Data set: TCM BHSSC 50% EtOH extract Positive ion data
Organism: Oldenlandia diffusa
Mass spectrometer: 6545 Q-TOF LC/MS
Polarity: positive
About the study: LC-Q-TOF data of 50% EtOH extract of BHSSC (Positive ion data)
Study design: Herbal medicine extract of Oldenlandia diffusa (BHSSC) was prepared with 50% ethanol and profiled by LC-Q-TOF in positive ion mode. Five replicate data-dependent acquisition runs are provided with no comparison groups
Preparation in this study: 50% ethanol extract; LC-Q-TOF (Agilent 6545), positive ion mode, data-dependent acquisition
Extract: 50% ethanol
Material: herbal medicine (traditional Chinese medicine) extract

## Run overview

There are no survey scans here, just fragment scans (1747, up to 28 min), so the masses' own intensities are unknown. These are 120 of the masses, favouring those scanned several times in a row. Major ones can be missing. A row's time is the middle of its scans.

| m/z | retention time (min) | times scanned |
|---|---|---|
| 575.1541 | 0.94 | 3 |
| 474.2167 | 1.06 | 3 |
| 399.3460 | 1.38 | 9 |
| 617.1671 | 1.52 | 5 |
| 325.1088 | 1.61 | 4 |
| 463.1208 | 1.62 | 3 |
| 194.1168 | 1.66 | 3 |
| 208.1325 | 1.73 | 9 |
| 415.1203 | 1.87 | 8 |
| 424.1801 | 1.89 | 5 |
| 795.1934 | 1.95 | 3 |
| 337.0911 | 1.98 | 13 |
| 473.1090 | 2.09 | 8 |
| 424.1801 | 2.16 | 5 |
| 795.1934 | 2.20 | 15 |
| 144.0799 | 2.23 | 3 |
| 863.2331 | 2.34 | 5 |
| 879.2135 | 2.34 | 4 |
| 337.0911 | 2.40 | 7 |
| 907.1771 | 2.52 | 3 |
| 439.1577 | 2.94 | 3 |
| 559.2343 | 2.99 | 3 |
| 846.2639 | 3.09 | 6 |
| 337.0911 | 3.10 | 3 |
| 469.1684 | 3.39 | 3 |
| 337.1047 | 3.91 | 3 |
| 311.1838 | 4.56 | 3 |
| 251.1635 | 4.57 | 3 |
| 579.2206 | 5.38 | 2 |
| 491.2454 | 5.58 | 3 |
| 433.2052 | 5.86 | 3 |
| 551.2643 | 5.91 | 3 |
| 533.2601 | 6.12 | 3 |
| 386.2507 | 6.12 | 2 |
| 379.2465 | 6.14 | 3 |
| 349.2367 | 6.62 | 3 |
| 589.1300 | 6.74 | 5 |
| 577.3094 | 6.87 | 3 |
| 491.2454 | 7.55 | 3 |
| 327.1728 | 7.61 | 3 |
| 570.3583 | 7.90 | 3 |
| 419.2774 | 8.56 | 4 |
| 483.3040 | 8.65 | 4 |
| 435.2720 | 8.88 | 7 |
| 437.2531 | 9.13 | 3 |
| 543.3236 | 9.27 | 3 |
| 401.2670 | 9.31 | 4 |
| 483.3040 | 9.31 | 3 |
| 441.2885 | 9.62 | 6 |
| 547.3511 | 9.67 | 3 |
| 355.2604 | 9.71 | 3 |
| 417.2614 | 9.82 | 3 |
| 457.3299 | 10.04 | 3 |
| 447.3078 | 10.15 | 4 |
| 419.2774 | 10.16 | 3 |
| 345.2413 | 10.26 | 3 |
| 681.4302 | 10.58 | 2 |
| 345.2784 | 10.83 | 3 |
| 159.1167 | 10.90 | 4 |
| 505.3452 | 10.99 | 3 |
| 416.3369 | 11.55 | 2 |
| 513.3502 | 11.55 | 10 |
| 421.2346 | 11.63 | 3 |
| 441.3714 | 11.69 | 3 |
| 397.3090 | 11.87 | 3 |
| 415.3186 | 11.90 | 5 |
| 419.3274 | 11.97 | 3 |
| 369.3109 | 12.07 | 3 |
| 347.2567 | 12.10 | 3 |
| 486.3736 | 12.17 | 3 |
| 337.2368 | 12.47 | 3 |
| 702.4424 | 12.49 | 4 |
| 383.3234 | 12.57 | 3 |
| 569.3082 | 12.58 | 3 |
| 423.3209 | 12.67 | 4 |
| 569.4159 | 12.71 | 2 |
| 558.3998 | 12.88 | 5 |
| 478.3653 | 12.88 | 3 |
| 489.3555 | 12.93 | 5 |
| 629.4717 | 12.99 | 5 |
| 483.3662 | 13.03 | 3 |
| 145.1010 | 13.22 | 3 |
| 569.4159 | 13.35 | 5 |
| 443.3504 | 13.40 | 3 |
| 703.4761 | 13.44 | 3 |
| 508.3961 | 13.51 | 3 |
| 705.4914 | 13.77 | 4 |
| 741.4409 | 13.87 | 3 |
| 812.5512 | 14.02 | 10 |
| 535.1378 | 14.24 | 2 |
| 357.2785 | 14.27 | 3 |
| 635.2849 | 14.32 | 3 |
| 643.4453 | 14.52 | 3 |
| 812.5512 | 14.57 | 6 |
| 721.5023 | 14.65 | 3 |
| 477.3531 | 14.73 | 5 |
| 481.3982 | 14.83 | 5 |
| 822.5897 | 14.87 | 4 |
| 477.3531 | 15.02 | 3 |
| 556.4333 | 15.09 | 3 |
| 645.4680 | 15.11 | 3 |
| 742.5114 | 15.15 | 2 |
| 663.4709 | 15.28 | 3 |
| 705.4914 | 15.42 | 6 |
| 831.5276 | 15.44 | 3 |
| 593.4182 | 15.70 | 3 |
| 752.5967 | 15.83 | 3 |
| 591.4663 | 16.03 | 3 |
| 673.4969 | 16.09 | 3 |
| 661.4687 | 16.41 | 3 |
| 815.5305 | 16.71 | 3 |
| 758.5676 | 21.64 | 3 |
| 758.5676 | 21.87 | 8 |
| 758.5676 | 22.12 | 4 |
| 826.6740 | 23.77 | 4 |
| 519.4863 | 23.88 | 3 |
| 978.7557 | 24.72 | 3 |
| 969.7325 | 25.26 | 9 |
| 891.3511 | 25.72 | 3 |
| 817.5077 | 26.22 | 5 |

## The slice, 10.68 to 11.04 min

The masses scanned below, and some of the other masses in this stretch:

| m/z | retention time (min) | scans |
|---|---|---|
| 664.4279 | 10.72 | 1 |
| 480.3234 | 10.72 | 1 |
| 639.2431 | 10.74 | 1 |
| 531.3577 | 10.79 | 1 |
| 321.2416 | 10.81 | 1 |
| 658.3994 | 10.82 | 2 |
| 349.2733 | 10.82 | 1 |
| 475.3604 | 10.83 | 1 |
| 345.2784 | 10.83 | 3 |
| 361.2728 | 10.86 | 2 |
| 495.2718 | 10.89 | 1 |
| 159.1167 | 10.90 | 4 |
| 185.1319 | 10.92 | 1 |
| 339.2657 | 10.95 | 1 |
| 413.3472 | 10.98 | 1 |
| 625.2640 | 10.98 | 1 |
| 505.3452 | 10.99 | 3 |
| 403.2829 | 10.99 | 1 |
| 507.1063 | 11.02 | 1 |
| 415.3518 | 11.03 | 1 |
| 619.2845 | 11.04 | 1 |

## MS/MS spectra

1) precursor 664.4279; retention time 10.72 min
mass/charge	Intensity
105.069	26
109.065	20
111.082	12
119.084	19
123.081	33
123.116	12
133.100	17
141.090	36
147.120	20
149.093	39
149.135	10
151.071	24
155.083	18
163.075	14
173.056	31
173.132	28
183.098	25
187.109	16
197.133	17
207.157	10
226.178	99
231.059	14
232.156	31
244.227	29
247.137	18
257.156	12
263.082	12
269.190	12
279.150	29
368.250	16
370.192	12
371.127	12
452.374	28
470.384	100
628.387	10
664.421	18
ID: Fragments with one fitting formula: 173.132 C13H17+, 123.116 C9H15+, 123.081 C8H11O+, 105.069 C8H9+.

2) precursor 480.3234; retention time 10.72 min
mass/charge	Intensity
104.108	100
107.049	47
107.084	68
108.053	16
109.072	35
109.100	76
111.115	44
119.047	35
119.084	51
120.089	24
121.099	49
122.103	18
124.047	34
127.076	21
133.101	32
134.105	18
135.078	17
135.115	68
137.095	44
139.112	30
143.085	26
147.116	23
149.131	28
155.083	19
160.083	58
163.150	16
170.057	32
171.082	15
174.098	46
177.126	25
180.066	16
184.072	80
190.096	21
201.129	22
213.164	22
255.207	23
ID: Fragments with one fitting formula: 139.112 C9H15O+, 127.076 C7H11O2+, 104.108 C5H14NO+. Possible markers: 104.108 (choline).

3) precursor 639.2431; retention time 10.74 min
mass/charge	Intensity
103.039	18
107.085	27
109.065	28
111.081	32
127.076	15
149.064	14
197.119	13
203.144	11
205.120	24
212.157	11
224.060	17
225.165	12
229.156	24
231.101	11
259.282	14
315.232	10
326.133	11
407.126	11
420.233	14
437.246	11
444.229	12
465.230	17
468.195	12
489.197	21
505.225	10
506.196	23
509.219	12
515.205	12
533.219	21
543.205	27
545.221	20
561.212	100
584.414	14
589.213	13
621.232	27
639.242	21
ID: Losses from the precursor: H2O to 621.232. Fragments with one fitting formula: 127.076 C7H11O2+. Formula candidates: C35H35N4O8+, score 0.10.

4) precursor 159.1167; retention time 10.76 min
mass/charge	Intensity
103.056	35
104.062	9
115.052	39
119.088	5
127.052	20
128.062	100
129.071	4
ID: Composition C12H15+; not identified further. A better scan would help confirm this.

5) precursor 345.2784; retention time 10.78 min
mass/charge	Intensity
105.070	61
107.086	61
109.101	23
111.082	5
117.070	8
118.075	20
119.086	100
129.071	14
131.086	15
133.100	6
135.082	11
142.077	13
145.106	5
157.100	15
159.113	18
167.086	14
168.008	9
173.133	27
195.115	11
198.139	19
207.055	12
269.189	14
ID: [M+H]+ of C23H36O2, probably Cardanolide, CC12CCCCC1CCC1C2CCC2(C)C(C3COC(=O)C3)CCC12. Estimated probability 0.72.
Fragment ions:
105.070 C8H9+
107.086 C8H11+
109.101 C8H13+
117.070 C9H9+
119.086 C9H11+
131.086 C10H11+
157.100 C12H13+
167.086 C13H11+
173.133 C13H17+
Ranked candidates for C23H36O2 [M+H]+:
72% Cardanolide, CC12CCCCC1CCC1C2CCC2(C)C(C3COC(=O)C3)CCC12
28% other

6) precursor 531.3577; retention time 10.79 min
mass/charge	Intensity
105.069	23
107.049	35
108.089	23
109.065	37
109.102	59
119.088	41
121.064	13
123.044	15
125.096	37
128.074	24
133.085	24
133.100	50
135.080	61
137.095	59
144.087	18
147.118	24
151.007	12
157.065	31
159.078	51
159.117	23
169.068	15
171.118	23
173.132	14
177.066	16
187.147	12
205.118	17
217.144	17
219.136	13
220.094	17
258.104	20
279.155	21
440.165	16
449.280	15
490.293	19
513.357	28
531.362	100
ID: Fragments with one fitting formula: 173.132 C13H17+, 159.117 C12H15+, 109.102 C8H13+, 105.069 C8H9+.

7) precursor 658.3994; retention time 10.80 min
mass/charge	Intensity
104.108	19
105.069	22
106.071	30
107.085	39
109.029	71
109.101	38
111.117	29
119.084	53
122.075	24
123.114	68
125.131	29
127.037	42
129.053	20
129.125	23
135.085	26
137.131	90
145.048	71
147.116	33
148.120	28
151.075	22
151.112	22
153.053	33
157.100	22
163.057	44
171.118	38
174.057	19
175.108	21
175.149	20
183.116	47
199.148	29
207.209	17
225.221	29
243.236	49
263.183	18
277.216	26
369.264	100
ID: Fragments with one fitting formula: 125.131 C9H17+, 111.117 C8H15+, 109.101 C8H13+, 109.029 C6H5O2+, 105.069 C8H9+, 104.108 C5H14NO+. Possible markers: 104.108 (choline).

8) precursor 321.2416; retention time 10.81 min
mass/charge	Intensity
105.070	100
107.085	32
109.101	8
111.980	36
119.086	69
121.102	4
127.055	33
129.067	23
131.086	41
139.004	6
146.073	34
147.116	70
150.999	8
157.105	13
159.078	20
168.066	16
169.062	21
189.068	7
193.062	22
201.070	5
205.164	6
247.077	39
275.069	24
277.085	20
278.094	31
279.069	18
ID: Composition C20H33O3+; not identified further. Estimated probability 0.98.
Fragment ions:
105.070 C8H9+
107.085 C8H11+
109.101 C8H13+
119.086 C9H11+
127.055 C10H7+
131.086 C10H11+
147.116 C11H15+

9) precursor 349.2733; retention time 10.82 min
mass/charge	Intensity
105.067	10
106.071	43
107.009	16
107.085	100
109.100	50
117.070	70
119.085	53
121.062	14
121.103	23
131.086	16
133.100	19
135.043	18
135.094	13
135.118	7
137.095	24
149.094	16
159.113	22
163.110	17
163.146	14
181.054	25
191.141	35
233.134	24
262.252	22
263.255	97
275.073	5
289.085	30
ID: Best ion formula, uncertain: C22H37O3+. Estimated probability 0.86.
Fragment ions:
107.085 C8H11+
109.100 C8H13+
117.070 C9H9+
119.085 C9H11+
131.086 C10H11+
135.043 C8H7O2+
137.095 C9H13O+
163.110 C11H15O+
191.141 C13H19O+
Ranked candidates for C22H36O3 [M+H]+:
15% CCC=CCC=CCC=CCC=CCCCCC(=O)OCC(O)CC
3% C=C1CCC2C(C)(C)CCCC2(C)C1CC=C(C=O)CC(OC)OC
82% other

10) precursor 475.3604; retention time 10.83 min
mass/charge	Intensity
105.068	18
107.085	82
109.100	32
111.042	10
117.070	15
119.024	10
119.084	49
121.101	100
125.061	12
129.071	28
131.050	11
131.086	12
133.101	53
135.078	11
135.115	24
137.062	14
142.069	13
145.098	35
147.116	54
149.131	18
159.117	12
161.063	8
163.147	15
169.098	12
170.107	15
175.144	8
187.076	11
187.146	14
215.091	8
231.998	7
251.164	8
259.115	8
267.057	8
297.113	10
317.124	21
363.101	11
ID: Fragments with one fitting formula: 159.117 C12H15+, 147.116 C11H15+, 131.086 C10H11+, 117.070 C9H9+, 107.085 C8H11+.

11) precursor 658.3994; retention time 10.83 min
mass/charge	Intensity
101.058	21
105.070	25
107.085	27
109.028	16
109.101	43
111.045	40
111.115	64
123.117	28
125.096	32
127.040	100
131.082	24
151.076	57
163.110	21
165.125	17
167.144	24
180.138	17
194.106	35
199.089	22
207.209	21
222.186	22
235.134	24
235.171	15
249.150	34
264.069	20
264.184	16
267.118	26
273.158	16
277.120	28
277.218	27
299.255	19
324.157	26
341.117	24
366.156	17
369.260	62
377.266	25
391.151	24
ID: Fragments with one fitting formula: 123.117 C9H15+, 109.101 C8H13+, 107.085 C8H11+, 105.070 C8H9+.

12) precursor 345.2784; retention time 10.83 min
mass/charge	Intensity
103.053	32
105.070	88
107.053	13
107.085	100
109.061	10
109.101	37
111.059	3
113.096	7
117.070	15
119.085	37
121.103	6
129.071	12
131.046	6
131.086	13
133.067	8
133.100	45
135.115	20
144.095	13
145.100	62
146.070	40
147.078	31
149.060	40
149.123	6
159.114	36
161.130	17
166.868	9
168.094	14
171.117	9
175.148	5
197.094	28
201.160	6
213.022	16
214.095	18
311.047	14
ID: Best ion formula, uncertain: C23H37O2+. Estimated probability 0.83.
Fragment ions:
103.053 C8H7+
105.070 C8H9+
107.085 C8H11+
109.101 C8H13+
113.096 C7H13O+
117.070 C9H9+
119.085 C9H11+
129.071 C10H9+
131.086 C10H11+
135.115 C10H15+
145.100 C11H13+
149.060 C9H9O2+
171.117 C13H15+
175.148 C13H19+
Ranked candidates for C23H36O2 [M+H]+:
20% Cardanolide, CC12CCCCC1CCC1C2CCC2(C)C(C3COC(=O)C3)CCC12
4% Becocalcidiol, C=C1C(O)CC(=CC=C2CCCC3(C)C2CCC3C(C)CC)CC1O
76% other

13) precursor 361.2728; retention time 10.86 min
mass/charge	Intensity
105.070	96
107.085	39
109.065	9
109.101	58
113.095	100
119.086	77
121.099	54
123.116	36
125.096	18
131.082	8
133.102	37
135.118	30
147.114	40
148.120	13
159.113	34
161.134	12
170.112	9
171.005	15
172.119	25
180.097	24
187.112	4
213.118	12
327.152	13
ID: Best ion formula, uncertain: C23H37O3+. Estimated probability 0.69.
Fragment ions:
105.070 C8H9+
107.085 C8H11+
109.065 C7H9O+
109.101 C8H13+
113.095 C7H13O+
119.086 C9H11+
123.116 C9H15+
125.096 C8H13O+
187.112 C13H15O+

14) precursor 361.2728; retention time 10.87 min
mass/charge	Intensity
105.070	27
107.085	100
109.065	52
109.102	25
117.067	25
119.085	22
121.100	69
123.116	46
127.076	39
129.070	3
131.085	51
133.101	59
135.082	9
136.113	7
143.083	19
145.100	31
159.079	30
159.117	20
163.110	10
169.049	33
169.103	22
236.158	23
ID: Best ion formula, uncertain: C23H37O3+. Estimated probability 0.70.
Fragment ions:
105.070 C8H9+
107.085 C8H11+
109.065 C7H9O+
109.102 C8H13+
119.085 C9H11+
123.116 C9H15+
127.076 C7H11O2+
131.085 C10H11+
145.100 C11H13+
159.079 C11H11O+
159.117 C12H15+
163.110 C11H15O+

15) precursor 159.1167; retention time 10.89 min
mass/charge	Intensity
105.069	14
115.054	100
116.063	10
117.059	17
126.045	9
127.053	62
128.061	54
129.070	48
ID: Composition C12H15+; not identified further. Estimated probability 1.00.
Fragment ions:
105.069 C8H9+ loss of C4H6
115.054 C9H7+ loss of C3H8
129.070 C10H9+ loss of C2H6

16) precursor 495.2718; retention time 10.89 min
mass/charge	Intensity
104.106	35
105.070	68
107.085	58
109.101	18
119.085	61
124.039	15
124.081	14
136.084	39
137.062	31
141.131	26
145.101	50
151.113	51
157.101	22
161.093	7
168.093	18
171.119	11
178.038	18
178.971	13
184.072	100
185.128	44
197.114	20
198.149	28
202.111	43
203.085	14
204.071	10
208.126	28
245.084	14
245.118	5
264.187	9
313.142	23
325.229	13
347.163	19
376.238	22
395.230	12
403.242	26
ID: Fragments with one fitting formula: 157.101 C12H13+, 145.101 C11H13+, 119.085 C9H11+, 109.101 C8H13+, 105.070 C8H9+, 104.106 C5H14NO+. Possible markers: 104.106 (choline).

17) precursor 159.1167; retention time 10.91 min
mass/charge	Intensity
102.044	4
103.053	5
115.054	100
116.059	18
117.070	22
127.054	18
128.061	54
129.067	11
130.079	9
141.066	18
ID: Composition C12H15+; not identified further. Estimated probability 1.00.
Fragment ions:
103.053 C8H7+ loss of C4H8
115.054 C9H7+ loss of C3H8
117.070 C9H9+ loss of C3H6

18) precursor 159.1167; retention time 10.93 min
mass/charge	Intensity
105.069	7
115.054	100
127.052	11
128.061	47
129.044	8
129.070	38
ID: Composition C12H15+; not identified further. Estimated probability 1.00.
Fragment ions:
105.069 C8H9+ loss of C4H6
115.054 C9H7+ loss of C3H8
129.070 C10H9+ loss of C2H6

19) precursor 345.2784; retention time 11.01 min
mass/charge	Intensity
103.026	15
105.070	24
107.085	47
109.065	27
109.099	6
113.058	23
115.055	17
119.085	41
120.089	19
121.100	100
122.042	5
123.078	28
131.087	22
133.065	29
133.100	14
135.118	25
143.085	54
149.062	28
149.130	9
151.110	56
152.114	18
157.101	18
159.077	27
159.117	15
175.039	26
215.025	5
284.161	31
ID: Best ion formula, uncertain: C23H37O2+. Estimated probability 0.85.
Fragment ions:
105.070 C8H9+
107.085 C8H11+
109.065 C7H9O+
113.058 C6H9O2+
115.055 C9H7+
119.085 C9H11+
133.065 C9H9O+
143.085 C11H11+
151.110 C10H15O+
157.101 C12H13+
159.117 C12H15+
Ranked candidates for C23H36O2 [M+H]+:
19% Becocalcidiol, C=C1C(O)CC(=CC=C2CCCC3(C)C2CCC3C(C)CC)CC1O
81% other

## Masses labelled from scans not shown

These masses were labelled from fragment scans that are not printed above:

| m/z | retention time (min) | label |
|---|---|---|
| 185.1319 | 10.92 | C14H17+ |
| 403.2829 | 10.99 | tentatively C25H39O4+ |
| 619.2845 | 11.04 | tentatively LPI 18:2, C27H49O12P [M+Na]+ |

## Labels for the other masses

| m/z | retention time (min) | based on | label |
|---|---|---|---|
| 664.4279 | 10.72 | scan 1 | no label |
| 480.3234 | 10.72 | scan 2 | no label |
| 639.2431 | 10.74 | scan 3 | no label |
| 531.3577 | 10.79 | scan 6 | no label |
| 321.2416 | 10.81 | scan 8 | C20H33O3+ |
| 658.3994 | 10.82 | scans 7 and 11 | no label |
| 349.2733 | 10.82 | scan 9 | tentatively C22H37O3+ |
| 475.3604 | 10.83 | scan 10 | no label |
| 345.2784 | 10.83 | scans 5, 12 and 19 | likely Cardanolide, C23H36O2 [M+H]+ |
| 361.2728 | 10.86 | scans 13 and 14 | tentatively C23H37O3+ |
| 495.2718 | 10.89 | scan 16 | no label |
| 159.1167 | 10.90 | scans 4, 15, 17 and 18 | probably C12H15+ |
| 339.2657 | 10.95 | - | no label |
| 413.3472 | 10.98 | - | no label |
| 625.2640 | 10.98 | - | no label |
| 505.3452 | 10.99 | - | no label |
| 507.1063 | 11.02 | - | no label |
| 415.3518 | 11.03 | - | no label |